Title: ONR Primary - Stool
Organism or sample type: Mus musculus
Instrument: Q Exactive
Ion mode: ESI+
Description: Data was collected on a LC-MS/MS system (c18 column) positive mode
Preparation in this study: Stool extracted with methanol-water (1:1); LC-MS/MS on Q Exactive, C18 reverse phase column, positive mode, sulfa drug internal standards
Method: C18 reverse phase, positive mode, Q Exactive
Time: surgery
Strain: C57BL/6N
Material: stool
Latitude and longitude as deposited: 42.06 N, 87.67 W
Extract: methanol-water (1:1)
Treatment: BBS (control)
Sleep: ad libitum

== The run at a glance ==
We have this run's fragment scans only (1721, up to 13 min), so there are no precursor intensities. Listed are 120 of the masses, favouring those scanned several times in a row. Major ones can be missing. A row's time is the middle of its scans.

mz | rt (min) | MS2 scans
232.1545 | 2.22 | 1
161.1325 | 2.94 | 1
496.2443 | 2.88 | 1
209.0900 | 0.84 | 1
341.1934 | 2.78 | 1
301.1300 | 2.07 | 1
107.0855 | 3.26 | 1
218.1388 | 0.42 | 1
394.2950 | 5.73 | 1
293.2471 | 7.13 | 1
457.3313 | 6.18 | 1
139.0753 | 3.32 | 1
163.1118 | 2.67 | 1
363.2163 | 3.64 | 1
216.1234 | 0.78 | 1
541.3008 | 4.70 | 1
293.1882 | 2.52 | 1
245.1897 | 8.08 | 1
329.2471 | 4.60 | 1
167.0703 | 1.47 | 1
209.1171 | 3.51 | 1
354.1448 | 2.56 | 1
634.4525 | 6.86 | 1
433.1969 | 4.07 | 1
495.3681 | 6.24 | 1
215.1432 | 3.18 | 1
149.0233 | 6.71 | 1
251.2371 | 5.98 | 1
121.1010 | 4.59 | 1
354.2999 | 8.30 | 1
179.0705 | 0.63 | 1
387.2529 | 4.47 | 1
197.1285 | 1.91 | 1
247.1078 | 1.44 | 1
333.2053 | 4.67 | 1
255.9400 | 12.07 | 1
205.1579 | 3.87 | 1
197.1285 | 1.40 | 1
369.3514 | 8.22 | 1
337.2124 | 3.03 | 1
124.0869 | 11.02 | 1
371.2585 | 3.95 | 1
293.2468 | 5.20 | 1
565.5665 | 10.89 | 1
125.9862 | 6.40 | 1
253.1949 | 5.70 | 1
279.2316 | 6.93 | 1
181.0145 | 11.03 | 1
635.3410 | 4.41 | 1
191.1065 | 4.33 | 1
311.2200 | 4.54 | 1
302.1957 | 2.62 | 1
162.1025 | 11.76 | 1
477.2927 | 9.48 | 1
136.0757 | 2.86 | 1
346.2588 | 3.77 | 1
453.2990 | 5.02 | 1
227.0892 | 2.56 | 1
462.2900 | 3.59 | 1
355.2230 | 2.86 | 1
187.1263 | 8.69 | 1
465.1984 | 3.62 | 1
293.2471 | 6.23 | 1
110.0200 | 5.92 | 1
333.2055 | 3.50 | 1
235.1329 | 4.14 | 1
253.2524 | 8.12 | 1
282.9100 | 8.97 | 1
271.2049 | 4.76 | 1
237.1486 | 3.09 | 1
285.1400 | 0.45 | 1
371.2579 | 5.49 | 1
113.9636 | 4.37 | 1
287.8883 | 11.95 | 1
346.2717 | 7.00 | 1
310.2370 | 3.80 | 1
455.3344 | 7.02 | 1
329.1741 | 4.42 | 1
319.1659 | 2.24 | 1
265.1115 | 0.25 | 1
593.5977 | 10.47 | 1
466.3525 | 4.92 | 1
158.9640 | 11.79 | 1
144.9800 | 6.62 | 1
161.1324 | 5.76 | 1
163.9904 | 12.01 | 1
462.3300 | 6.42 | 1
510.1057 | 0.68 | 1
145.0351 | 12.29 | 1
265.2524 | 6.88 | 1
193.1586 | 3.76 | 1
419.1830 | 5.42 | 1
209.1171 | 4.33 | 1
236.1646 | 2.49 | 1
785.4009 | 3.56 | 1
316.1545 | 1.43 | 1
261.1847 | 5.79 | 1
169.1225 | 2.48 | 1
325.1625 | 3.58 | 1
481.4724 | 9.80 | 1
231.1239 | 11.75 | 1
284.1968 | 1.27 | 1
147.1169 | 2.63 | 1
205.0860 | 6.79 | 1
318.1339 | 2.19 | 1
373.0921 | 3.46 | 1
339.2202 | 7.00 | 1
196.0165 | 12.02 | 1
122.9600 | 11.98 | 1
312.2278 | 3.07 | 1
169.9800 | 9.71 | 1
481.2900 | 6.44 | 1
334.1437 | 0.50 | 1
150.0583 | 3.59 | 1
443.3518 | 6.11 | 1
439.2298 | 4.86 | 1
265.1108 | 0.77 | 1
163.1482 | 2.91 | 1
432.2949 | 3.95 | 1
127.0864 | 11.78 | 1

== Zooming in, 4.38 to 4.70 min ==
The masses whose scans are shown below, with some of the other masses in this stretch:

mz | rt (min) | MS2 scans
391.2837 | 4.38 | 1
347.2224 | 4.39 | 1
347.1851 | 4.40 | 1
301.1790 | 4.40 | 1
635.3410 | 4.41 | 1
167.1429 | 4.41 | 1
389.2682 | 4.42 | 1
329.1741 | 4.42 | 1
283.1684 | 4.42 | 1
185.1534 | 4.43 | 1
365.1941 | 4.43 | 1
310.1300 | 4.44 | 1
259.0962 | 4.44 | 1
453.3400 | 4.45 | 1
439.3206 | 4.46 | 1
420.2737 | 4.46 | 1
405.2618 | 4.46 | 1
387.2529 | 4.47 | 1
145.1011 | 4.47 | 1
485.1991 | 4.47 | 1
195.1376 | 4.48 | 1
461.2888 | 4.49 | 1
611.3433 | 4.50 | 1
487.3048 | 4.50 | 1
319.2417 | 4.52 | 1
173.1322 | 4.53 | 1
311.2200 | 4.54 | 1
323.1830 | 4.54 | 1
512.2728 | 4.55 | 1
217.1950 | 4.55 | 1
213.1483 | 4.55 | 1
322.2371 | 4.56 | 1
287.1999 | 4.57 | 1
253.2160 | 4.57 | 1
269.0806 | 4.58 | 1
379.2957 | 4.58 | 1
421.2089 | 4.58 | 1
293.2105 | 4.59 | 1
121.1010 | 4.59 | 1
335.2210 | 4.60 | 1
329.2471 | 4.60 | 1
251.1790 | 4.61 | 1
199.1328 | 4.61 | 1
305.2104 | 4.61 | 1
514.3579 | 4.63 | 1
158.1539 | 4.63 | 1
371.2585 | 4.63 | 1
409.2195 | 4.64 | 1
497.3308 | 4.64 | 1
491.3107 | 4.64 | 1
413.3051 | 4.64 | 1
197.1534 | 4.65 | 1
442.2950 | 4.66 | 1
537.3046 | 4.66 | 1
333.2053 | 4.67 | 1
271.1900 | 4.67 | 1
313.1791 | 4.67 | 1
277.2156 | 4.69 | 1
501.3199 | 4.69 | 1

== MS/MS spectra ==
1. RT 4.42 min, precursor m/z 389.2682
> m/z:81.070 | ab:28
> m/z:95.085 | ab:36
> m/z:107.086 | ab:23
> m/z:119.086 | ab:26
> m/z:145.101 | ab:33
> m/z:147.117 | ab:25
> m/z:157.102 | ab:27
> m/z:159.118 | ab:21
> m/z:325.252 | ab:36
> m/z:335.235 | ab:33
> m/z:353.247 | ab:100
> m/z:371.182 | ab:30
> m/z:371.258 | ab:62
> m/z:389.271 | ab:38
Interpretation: Ion formula C24H37O4+; adduct and structure open. Confidence 1.00. Likely class: Steroids and steroid derivatives.
Assigned peaks:
81.070: C6H9+
95.085: C7H11+
107.086: C8H11+
119.086: C9H11+
145.101: C11H13+
147.117: C11H15+
157.102: C12H13+
159.118: C12H15+
325.252: C23H33O+ (CH2O2 + H2O lost)
353.247: C24H33O2+ (2 H2O lost)
371.258: C24H35O3+ (H2O lost)
389.271: C24H37O4+ precursor

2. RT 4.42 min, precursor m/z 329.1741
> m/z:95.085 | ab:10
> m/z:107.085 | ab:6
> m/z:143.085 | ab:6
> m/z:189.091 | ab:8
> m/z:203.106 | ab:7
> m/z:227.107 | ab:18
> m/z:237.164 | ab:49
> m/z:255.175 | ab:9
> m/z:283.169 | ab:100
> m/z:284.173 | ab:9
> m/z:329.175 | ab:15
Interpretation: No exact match. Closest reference: Gibberellin A12, C=C1CC23CC1CCC2C1(C)CCCC(C)(C(=O)O)C1C3C(=O)O ([M+H]+ 333.2060), shifted by -4.0313 (-H4). So [M+H]+ of C20H24O4. Treat the relationship as a lead only.
Assigned peaks:
95.085: C7H11+
107.085: C8H11+
143.085: C11H11+
189.091: C12H13O2+
227.107: C15H15O2+
237.164: C18H21+ (C2H4O4 lost)
255.175: C18H23O+ (C2H2O3 lost)
283.169: C19H23O2+ (CH2O2 lost)
329.175: C20H25O4+ precursor

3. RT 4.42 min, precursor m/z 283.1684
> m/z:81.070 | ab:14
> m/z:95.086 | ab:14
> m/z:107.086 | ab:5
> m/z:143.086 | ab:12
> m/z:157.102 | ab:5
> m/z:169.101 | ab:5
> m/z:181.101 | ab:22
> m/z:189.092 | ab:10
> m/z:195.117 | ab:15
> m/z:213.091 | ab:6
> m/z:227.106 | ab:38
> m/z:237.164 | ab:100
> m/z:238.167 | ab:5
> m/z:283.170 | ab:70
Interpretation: Best ion formula, uncertain: C19H23O2+. Confidence 0.81.
Assigned peaks:
81.070: C6H9+
95.086: C7H11+
107.086: C8H11+
143.086: C11H11+
157.102: C12H13+
169.101: C13H13+
181.101: C14H13+
195.117: C15H15+ (C4H8O2 lost)
213.091: C14H13O2+ (C5H10 lost)
227.106: C15H15O2+ (C4H8 lost)
237.164: C18H21+ (CH2O2 lost)
283.170: C19H23O2+ precursor

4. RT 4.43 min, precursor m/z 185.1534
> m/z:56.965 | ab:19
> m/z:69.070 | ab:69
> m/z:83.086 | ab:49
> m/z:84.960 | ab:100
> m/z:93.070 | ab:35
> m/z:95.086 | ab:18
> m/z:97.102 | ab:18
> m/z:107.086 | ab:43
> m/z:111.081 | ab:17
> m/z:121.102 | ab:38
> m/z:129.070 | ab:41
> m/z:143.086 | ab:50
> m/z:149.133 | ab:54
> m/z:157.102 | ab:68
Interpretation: Likely formula C11H20O2 ([M+H]+, ion C11H21O2+). Confidence 0.75.
Assigned peaks:
69.070: C5H9+
83.086: C6H11+
93.070: C7H9+
95.086: C7H11+ (C4H10O2 lost)
97.102: C7H13+ (C4H8O2 lost)
107.086: C8H11+
111.081: C7H11O+ (C4H10O lost)
121.102: C9H13+
149.133: C11H17+ (2 H2O lost)

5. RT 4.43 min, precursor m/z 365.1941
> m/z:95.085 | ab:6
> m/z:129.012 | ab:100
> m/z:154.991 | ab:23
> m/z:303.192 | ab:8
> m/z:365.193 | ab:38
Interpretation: Best ion formula, uncertain: C20H29O6+. This scan alone may not settle the call. Some main peaks are unassigned, so the spectrum may be mixed.

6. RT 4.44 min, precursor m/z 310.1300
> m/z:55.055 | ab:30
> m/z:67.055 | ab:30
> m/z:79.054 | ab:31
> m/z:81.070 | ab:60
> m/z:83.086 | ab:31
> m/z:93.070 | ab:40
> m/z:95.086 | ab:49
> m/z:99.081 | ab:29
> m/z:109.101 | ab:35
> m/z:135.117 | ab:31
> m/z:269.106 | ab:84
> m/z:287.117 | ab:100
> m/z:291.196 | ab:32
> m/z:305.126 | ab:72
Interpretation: Fragments with one fitting formula: 135.117 C10H15+, 109.101 C8H13+, 99.081 C6H11O+, 95.086 C7H11+, 93.070 C7H9+, 83.086 C6H11+, 81.070 C6H9+, 79.054 C6H7+, 67.055 C5H7+, 55.055 C4H7+.

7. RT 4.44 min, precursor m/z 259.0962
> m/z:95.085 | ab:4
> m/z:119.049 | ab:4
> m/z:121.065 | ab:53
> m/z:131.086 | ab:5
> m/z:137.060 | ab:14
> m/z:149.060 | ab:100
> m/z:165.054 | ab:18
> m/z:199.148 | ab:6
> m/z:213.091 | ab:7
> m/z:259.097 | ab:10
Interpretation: Ion formula C15H15O4+; adduct and structure open. Confidence 1.00. Likely class: Stilbenes.
Assigned peaks:
95.085: C7H11+
119.049: C8H7O+
121.065: C8H9O+
131.086: C10H11+
137.060: C8H9O2+
149.060: C9H9O2+
165.054: C9H9O3+ (C6H6O lost)
213.091: C14H13O2+ (CH2O2 lost)
259.097: C15H15O4+ precursor

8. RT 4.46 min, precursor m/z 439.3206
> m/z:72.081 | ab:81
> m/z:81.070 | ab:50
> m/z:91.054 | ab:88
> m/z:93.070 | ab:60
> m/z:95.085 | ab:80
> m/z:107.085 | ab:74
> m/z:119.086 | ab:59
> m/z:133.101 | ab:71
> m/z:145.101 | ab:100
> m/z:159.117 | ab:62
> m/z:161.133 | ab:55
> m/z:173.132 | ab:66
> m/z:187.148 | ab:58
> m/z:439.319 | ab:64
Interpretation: Fragments with one fitting formula: 173.132 C13H17+, 161.133 C12H17+, 159.117 C12H15+, 145.101 C11H13+, 133.101 C10H13+, 119.086 C9H11+, 107.085 C8H11+, 95.085 C7H11+, 93.070 C7H9+, 91.054 C7H7+, 81.070 C6H9+, 72.081 C4H10N+.

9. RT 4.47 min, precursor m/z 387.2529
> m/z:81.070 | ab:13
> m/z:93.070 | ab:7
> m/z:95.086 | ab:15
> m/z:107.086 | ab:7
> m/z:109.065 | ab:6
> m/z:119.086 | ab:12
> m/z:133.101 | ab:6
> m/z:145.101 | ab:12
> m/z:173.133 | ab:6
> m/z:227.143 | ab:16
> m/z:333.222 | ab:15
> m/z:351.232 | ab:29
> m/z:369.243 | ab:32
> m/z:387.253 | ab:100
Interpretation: Ion formula C24H35O4+; adduct and structure open. Confidence 1.00.
Assigned peaks:
81.070: C6H9+
93.070: C7H9+
95.086: C7H11+
107.086: C8H11+
109.065: C7H9O+
119.086: C9H11+
133.101: C10H13+
145.101: C11H13+
173.133: C13H17+
227.143: C16H19O+
333.222: C24H29O+ (3 H2O lost)
351.232: C24H31O2+ (2 H2O lost)
369.243: C24H33O3+ (H2O lost)
387.253: C24H35O4+ precursor

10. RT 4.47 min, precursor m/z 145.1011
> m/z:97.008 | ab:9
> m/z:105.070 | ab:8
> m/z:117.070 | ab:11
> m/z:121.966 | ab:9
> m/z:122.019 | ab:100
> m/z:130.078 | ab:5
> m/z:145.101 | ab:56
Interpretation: Ion formula C11H13+; adduct and structure open. Some main peaks are unassigned, so the spectrum may be mixed.

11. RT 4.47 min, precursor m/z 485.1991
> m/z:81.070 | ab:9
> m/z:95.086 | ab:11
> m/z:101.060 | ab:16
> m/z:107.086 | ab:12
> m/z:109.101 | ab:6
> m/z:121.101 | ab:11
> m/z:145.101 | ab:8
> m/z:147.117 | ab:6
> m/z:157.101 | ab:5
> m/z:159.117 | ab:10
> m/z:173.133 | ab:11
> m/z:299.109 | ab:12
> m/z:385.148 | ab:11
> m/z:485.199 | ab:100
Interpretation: Fragments with one fitting formula: 173.133 C13H17+, 159.117 C12H15+, 157.101 C12H13+, 147.117 C11H15+, 145.101 C11H13+, 121.101 C9H13+, 109.101 C8H13+, 107.086 C8H11+, 101.060 C5H9O2+, 95.086 C7H11+, 81.070 C6H9+. Ranked ion formulas (unconfirmed): C27H33O6S+, score 0.27; C21H34NaO11+, score 0.11.

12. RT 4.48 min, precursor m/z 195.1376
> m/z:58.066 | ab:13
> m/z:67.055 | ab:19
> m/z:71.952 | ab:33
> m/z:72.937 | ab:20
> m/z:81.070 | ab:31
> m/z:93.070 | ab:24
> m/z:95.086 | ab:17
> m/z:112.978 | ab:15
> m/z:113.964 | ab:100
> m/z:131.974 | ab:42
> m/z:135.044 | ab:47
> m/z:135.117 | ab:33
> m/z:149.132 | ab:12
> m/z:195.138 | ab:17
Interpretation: Likely formula C12H18O2 ([M+H]+, ion C12H19O2+).

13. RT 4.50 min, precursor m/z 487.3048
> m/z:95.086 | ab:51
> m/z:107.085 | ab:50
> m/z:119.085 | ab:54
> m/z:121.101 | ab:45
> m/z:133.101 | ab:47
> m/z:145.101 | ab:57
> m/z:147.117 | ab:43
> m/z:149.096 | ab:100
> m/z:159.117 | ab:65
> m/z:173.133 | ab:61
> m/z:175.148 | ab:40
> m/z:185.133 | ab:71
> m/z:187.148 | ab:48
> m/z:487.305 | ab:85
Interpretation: Ion formula C29H43O6+; adduct and structure open. Confidence 1.00.
Assigned peaks:
95.086: C7H11+
107.085: C8H11+
119.085: C9H11+
121.101: C9H13+
133.101: C10H13+
145.101: C11H13+
147.117: C11H15+
149.096: C10H13O+
159.117: C12H15+
173.133: C13H17+
175.148: C13H19+
185.133: C14H17+
187.148: C14H19+
487.305: C29H43O6+ precursor

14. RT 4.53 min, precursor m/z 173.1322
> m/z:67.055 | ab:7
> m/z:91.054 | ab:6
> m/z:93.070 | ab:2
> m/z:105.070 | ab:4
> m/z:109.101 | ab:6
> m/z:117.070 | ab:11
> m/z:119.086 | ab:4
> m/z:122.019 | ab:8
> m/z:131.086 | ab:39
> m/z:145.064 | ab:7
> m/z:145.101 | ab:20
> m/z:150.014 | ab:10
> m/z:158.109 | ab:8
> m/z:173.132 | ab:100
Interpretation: Ion formula C13H17+; adduct and structure open. Confidence 0.99.
Assigned peaks:
67.055: C5H7+
91.054: C7H7+ (C6H10 lost)
93.070: C7H9+ (C6H8 lost)
105.070: C8H9+ (C5H8 lost)
109.101: C8H13+ (C5H4 lost)
117.070: C9H9+ (C4H8 lost)
119.086: C9H11+ (C4H6 lost)
131.086: C10H11+ (C3H6 lost)
145.101: C11H13+ (C2H4 lost)
158.109: C12H14+•
173.132: C13H17+ precursor

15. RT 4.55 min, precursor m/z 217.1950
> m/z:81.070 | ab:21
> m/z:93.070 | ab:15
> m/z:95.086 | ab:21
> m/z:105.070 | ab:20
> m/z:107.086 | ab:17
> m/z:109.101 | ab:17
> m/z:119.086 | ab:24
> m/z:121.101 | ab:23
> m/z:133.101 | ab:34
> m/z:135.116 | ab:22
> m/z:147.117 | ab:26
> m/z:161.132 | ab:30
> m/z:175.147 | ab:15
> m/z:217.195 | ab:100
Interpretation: Ion formula C16H25+; adduct and structure open. Confidence 1.00.
Assigned peaks:
81.070: C6H9+
93.070: C7H9+
95.086: C7H11+
105.070: C8H9+
107.086: C8H11+
109.101: C8H13+
119.086: C9H11+ (C7H14 lost)
121.101: C9H13+ (C7H12 lost)
133.101: C10H13+ (C6H12 lost)
135.116: C10H15+ (C6H10 lost)
147.117: C11H15+ (C5H10 lost)
161.132: C12H17+ (C4H8 lost)
175.147: C13H19+ (C3H6 lost)
217.195: C16H25+ precursor

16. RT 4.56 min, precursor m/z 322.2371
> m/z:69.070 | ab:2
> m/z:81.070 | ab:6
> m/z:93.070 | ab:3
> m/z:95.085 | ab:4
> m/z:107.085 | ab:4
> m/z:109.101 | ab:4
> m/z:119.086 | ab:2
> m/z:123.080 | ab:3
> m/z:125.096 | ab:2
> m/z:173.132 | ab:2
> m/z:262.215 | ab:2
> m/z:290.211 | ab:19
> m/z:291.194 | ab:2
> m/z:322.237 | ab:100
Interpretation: Ion formula C19H32NO3+; adduct and structure open. Confidence 0.97.
Assigned peaks:
69.070: C5H9+
81.070: C6H9+
93.070: C7H9+
95.085: C7H11+
107.085: C8H11+
109.101: C8H13+
119.086: C9H11+
123.080: C8H11O+
125.096: C8H13O+
173.132: C13H17+
290.211: C18H28NO2+ (CH4O lost)
322.237: C19H32NO3+ precursor

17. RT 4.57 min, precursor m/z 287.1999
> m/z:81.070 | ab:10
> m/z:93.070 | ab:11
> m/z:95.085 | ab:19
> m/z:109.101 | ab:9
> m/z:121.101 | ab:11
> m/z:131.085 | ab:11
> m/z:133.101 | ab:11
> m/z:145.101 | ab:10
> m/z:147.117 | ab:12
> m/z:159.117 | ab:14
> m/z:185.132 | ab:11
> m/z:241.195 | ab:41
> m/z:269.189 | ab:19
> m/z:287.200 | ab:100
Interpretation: Ion formula C19H27O2+; adduct and structure open. Confidence 1.00.
Assigned peaks:
81.070: C6H9+
93.070: C7H9+
95.085: C7H11+
109.101: C8H13+
121.101: C9H13+
131.085: C10H11+
133.101: C10H13+
145.101: C11H13+
147.117: C11H15+
159.117: C12H15+
185.132: C14H17+
241.195: C18H25+ (CH2O2 lost)
269.189: C19H25O+ (H2O lost)
287.200: C19H27O2+ precursor

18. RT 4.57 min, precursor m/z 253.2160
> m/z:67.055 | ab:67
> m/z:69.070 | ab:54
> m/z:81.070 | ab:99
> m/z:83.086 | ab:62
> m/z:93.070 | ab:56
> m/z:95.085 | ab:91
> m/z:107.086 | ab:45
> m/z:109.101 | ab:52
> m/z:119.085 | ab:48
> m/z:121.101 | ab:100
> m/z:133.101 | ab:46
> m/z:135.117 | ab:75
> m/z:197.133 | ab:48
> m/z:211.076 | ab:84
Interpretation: Ion formula C16H29O2+; adduct and structure open. Confidence 0.99.
Assigned peaks:
67.055: C5H7+
69.070: C5H9+
81.070: C6H9+
83.086: C6H11+
93.070: C7H9+
95.085: C7H11+
107.086: C8H11+
109.101: C8H13+
119.085: C9H11+
121.101: C9H13+
133.101: C10H13+
135.117: C10H15+

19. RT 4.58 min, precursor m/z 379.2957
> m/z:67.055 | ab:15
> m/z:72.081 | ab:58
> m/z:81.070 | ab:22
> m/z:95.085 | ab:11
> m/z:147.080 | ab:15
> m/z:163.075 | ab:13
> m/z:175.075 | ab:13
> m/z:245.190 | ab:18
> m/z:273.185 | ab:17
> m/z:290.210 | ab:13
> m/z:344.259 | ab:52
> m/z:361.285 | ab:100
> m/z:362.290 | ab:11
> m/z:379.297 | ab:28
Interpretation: Likely formula C22H38N2O3 ([M+H]+, ion C22H39N2O3+). Confidence 0.88.
Assigned peaks:
67.055: C5H7+
72.081: C4H10N+
81.070: C6H9+
95.085: C7H11+
147.080: C10H11O+
163.075: C10H11O2+
175.075: C11H11O2+
245.190: C17H25O+
344.259: C22H34NO2+ (H2O + NH3 lost)
361.285: C22H37N2O2+ (H2O lost)
379.297: C22H39N2O3+ precursor

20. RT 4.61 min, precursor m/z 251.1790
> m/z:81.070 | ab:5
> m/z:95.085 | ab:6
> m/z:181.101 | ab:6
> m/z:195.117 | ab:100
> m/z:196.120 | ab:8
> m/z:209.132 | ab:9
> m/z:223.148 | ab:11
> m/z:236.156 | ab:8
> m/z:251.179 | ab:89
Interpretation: Ion formula C19H23+; adduct and structure open. Confidence 0.99.
Assigned peaks:
81.070: C6H9+
95.085: C7H11+
181.101: C14H13+ (C5H10 lost)
195.117: C15H15+ (C4H8 lost)
209.132: C16H17+ (C3H6 lost)
223.148: C17H19+ (C2H4 lost)
251.179: C19H23+ precursor

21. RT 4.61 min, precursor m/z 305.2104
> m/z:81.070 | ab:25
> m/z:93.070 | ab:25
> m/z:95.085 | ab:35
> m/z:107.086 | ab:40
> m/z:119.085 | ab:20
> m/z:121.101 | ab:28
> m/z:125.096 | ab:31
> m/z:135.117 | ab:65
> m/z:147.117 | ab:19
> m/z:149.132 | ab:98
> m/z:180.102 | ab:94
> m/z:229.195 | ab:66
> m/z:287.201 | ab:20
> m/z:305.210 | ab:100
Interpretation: Ion formula C19H29O3+; adduct and structure open. Confidence 1.00.
Assigned peaks:
81.070: C6H9+
93.070: C7H9+
95.085: C7H11+
107.086: C8H11+
119.085: C9H11+
121.101: C9H13+
125.096: C8H13O+
135.117: C10H15+
147.117: C11H15+
149.132: C11H17+
229.195: C17H25+ (C2H4O3 lost)
287.201: C19H27O2+ (H2O lost)
305.210: C19H29O3+ precursor

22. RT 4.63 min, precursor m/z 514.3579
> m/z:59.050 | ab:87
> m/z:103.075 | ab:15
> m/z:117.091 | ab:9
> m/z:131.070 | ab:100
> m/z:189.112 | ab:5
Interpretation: Likely formula C24H48O10 ([M+NH4]+, ion C24H52NO10+). Confidence 0.98.
Assigned peaks:
59.050: C3H7O+
103.075: C5H11O2+
117.091: C6H13O2+
131.070: C6H11O3+
189.112: C9H17O4+
Chance of each structure for C24H48O10 [M+NH4]+:
CC(O)COC(C)COC(C)COC(C)COC(C)COC(C)COC(C)COC(C)C(=O)O (in silico): 0.16
CC(O)COC(C)COC(C)COC(C)C(=O)OC(C)COC(C)COC(C)COC(C)CO: 0.08
CC(O)COC(C)COC(C)COC(C)COC(C)COC(C)COC(C)COCCC(=O)O: 0.04
other: 0.72

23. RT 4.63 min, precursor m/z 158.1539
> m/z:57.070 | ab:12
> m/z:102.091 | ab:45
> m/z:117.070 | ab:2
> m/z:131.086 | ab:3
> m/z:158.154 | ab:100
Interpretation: Likely formula C9H19NO ([M+H]+, ion C9H20NO+). Confidence 0.97.
Assigned peaks:
57.070: C4H9+
102.091: C5H12NO+ (C4H8 lost)
158.154: C9H20NO+ precursor

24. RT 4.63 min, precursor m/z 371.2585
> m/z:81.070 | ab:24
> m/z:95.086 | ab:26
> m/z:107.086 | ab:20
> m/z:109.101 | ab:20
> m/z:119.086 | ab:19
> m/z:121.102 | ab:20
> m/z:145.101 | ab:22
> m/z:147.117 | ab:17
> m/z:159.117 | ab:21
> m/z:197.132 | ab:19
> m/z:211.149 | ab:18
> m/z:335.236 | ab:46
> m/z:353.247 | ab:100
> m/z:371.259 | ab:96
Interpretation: Ion formula C24H35O3+; adduct and structure open. Confidence 1.00.
Assigned peaks:
81.070: C6H9+
95.086: C7H11+
107.086: C8H11+
109.101: C8H13+
119.086: C9H11+
121.102: C9H13+
145.101: C11H13+
147.117: C11H15+
159.117: C12H15+
197.132: C15H17+
211.149: C16H19+
335.236: C24H31O+ (2 H2O lost)
353.247: C24H33O2+ (H2O lost)
371.259: C24H35O3+ precursor

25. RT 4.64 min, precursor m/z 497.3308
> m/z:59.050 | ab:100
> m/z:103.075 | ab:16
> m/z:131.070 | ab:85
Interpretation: Comes out with scan 22, and the two masses fit one molecule, C24H48O10, as [M+NH4]+ there and [M+H]+ here. That would make the ion C24H49O10+.
Assigned peaks:
59.050: C3H7O+
103.075: C5H11O2+
131.070: C6H11O3+

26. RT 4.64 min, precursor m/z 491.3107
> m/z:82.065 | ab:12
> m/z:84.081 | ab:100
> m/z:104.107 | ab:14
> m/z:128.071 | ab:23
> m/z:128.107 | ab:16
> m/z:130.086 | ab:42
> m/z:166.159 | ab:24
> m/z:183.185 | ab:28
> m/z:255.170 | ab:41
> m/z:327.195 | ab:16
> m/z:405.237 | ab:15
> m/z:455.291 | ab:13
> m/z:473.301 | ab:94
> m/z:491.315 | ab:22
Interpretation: Best ion formula, uncertain: C27H43N2O6+. Confidence 0.77.
Assigned peaks:
82.065: C5H8N+
84.081: C5H10N+
104.107: C5H14NO+
128.071: C6H10NO2+
128.107: C7H14NO+
130.086: C6H12NO2+
166.159: C11H20N+
183.185: C11H23N2+
255.170: C13H23N2O3+
327.195: C21H27O3+
405.237: C22H33N2O5+ (C5H10O lost)
455.291: C27H39N2O4+ (2 H2O lost)
473.301: C27H41N2O5+ (H2O lost)
491.315: C27H43N2O6+ precursor

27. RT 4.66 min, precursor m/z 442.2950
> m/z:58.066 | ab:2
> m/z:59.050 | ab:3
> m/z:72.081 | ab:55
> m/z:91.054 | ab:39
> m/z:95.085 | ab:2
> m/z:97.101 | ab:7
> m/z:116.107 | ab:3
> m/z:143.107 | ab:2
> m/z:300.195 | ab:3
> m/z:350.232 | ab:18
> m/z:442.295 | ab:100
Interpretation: Best ion formula, uncertain: C27H40NO4+. Confidence 0.74.
Assigned peaks:
58.066: C3H8N+
59.050: C3H7O+
72.081: C4H10N+
91.054: C7H7+
95.085: C7H11+
97.101: C7H13+
116.107: C6H14NO+
143.107: C8H15O2+
300.195: C19H26NO2+
350.232: C20H32NO4+ (C7H8 lost)
442.295: C27H40NO4+ precursor
Chance of each structure for C27H40NO4 [M]+:
CC(C)(CC(C)(C)c1ccc(OCCOCC[N+](C)(C)Cc2ccccc2)cc1)C(=O)O (in silico): 0.12
other: 0.88

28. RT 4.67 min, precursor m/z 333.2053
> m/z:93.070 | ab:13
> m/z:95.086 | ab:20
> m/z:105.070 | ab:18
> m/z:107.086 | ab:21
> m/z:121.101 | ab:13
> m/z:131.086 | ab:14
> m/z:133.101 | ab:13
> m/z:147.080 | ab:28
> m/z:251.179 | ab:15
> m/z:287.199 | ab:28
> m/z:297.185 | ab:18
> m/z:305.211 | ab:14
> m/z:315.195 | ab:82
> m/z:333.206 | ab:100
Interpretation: Likely formula C20H28O4 ([M+H]+, ion C20H29O4+). Confidence 0.96.
Assigned peaks:
93.070: C7H9+
95.086: C7H11+
105.070: C8H9+
107.086: C8H11+
121.101: C9H13+
131.086: C10H11+
133.101: C10H13+
147.080: C10H11O+
251.179: C19H23+
287.199: C19H27O2+ (CH2O2 lost)
297.185: C20H25O2+ (2 H2O lost)
305.211: C19H29O3+ (CO lost)
315.195: C20H27O3+ (H2O lost)
333.206: C20H29O4+ precursor
Chance of each structure for C20H28O4 [M+H]+:
C=C1C(=O)C23CCC4C(C)(C(=O)O)CCCC4(C)C2CCC1(O)C3: 0.12
CC(C)(O)c1ccc2c(c1)C(O)CC1C(C)(C(=O)O)CCCC21C: 0.08
9-Hydroxy-15-oxokaur-16-en-19-oic acid, C=C1C(=O)C23CCC4C(C)(C(=O)O)CCCC4(C)C2(O)CCC1C3: 0.07
C=C1C(=O)C23CCC4C(C)(C(=O)O)CCCC4(C)C2C(O)CC1C3: 0.04
CC1(C(=O)O)CCCC2(C)C3CCC4(O)CC3(C=C4C=O)CCC12: 0.03
other: 0.66

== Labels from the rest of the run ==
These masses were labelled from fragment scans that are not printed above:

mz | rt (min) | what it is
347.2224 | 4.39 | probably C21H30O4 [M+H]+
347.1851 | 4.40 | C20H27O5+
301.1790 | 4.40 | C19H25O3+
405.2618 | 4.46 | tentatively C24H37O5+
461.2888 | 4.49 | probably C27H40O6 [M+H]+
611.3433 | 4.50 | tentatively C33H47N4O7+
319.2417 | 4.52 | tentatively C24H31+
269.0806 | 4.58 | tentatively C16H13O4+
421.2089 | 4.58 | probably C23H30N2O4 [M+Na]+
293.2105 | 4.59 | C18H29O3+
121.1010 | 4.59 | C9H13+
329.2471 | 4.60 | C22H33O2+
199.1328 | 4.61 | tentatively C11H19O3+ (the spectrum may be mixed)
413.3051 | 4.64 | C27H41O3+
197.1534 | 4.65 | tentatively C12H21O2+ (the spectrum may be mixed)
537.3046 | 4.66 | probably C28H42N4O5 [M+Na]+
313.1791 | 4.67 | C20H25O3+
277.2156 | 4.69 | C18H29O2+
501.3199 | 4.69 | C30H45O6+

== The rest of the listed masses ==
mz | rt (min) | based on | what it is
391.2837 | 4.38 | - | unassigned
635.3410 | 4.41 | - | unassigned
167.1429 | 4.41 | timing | probably [M+H-H2O]+ of the molecule that gives 185.1534 (C11H20O2)
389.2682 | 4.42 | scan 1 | C24H37O4+
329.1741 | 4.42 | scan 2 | probably C20H24O4 [M+H]+
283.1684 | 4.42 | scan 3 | tentatively C19H23O2+
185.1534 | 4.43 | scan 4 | probably C11H20O2 [M+H]+
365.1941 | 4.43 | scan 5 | tentatively C20H29O6+ (the spectrum may be mixed)
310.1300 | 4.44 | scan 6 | unassigned
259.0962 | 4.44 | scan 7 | C15H15O4+
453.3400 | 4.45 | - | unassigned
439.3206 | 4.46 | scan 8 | unassigned
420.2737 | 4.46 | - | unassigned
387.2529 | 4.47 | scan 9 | C24H35O4+
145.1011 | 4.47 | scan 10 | probably C11H13+ (the spectrum may be mixed)
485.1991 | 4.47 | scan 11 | unassigned
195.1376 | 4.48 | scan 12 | probably C12H18O2 [M+H]+
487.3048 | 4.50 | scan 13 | C29H43O6+
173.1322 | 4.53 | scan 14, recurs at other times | C13H17+ (perhaps background, or a peak's tail)
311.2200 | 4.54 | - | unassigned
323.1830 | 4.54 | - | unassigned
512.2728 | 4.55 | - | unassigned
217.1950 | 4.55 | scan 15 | C16H25+
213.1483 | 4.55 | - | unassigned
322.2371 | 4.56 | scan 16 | C19H32NO3+
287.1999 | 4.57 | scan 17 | C19H27O2+
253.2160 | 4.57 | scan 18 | C16H29O2+
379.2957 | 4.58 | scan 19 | probably C22H38N2O3 [M+H]+
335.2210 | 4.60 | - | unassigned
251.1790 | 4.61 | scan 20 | C19H23+
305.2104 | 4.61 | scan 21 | C19H29O3+
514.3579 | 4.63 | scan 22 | probably C24H48O10 [M+NH4]+
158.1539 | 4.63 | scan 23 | probably C9H19NO [M+H]+
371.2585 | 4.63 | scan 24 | C24H35O3+
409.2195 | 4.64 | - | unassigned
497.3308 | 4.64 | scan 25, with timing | probably [M+H]+ of the molecule that gives 514.3579 (C24H48O10)
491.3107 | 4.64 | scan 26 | tentatively C27H43N2O6+
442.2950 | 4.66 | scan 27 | tentatively C27H40NO4+
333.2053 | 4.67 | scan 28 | probably C20H28O4 [M+H]+
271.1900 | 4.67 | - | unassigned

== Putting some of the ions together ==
- At 4.43 min, 2 masses probably come from one molecule, C11H20O2: 185.1534 [M+H]+ and 167.1429 [M+H-H2O]+.
- At 4.63 min, 2 masses probably come from one molecule, C24H48O10: 514.3579 [M+NH4]+ and 497.3308 [M+H]+.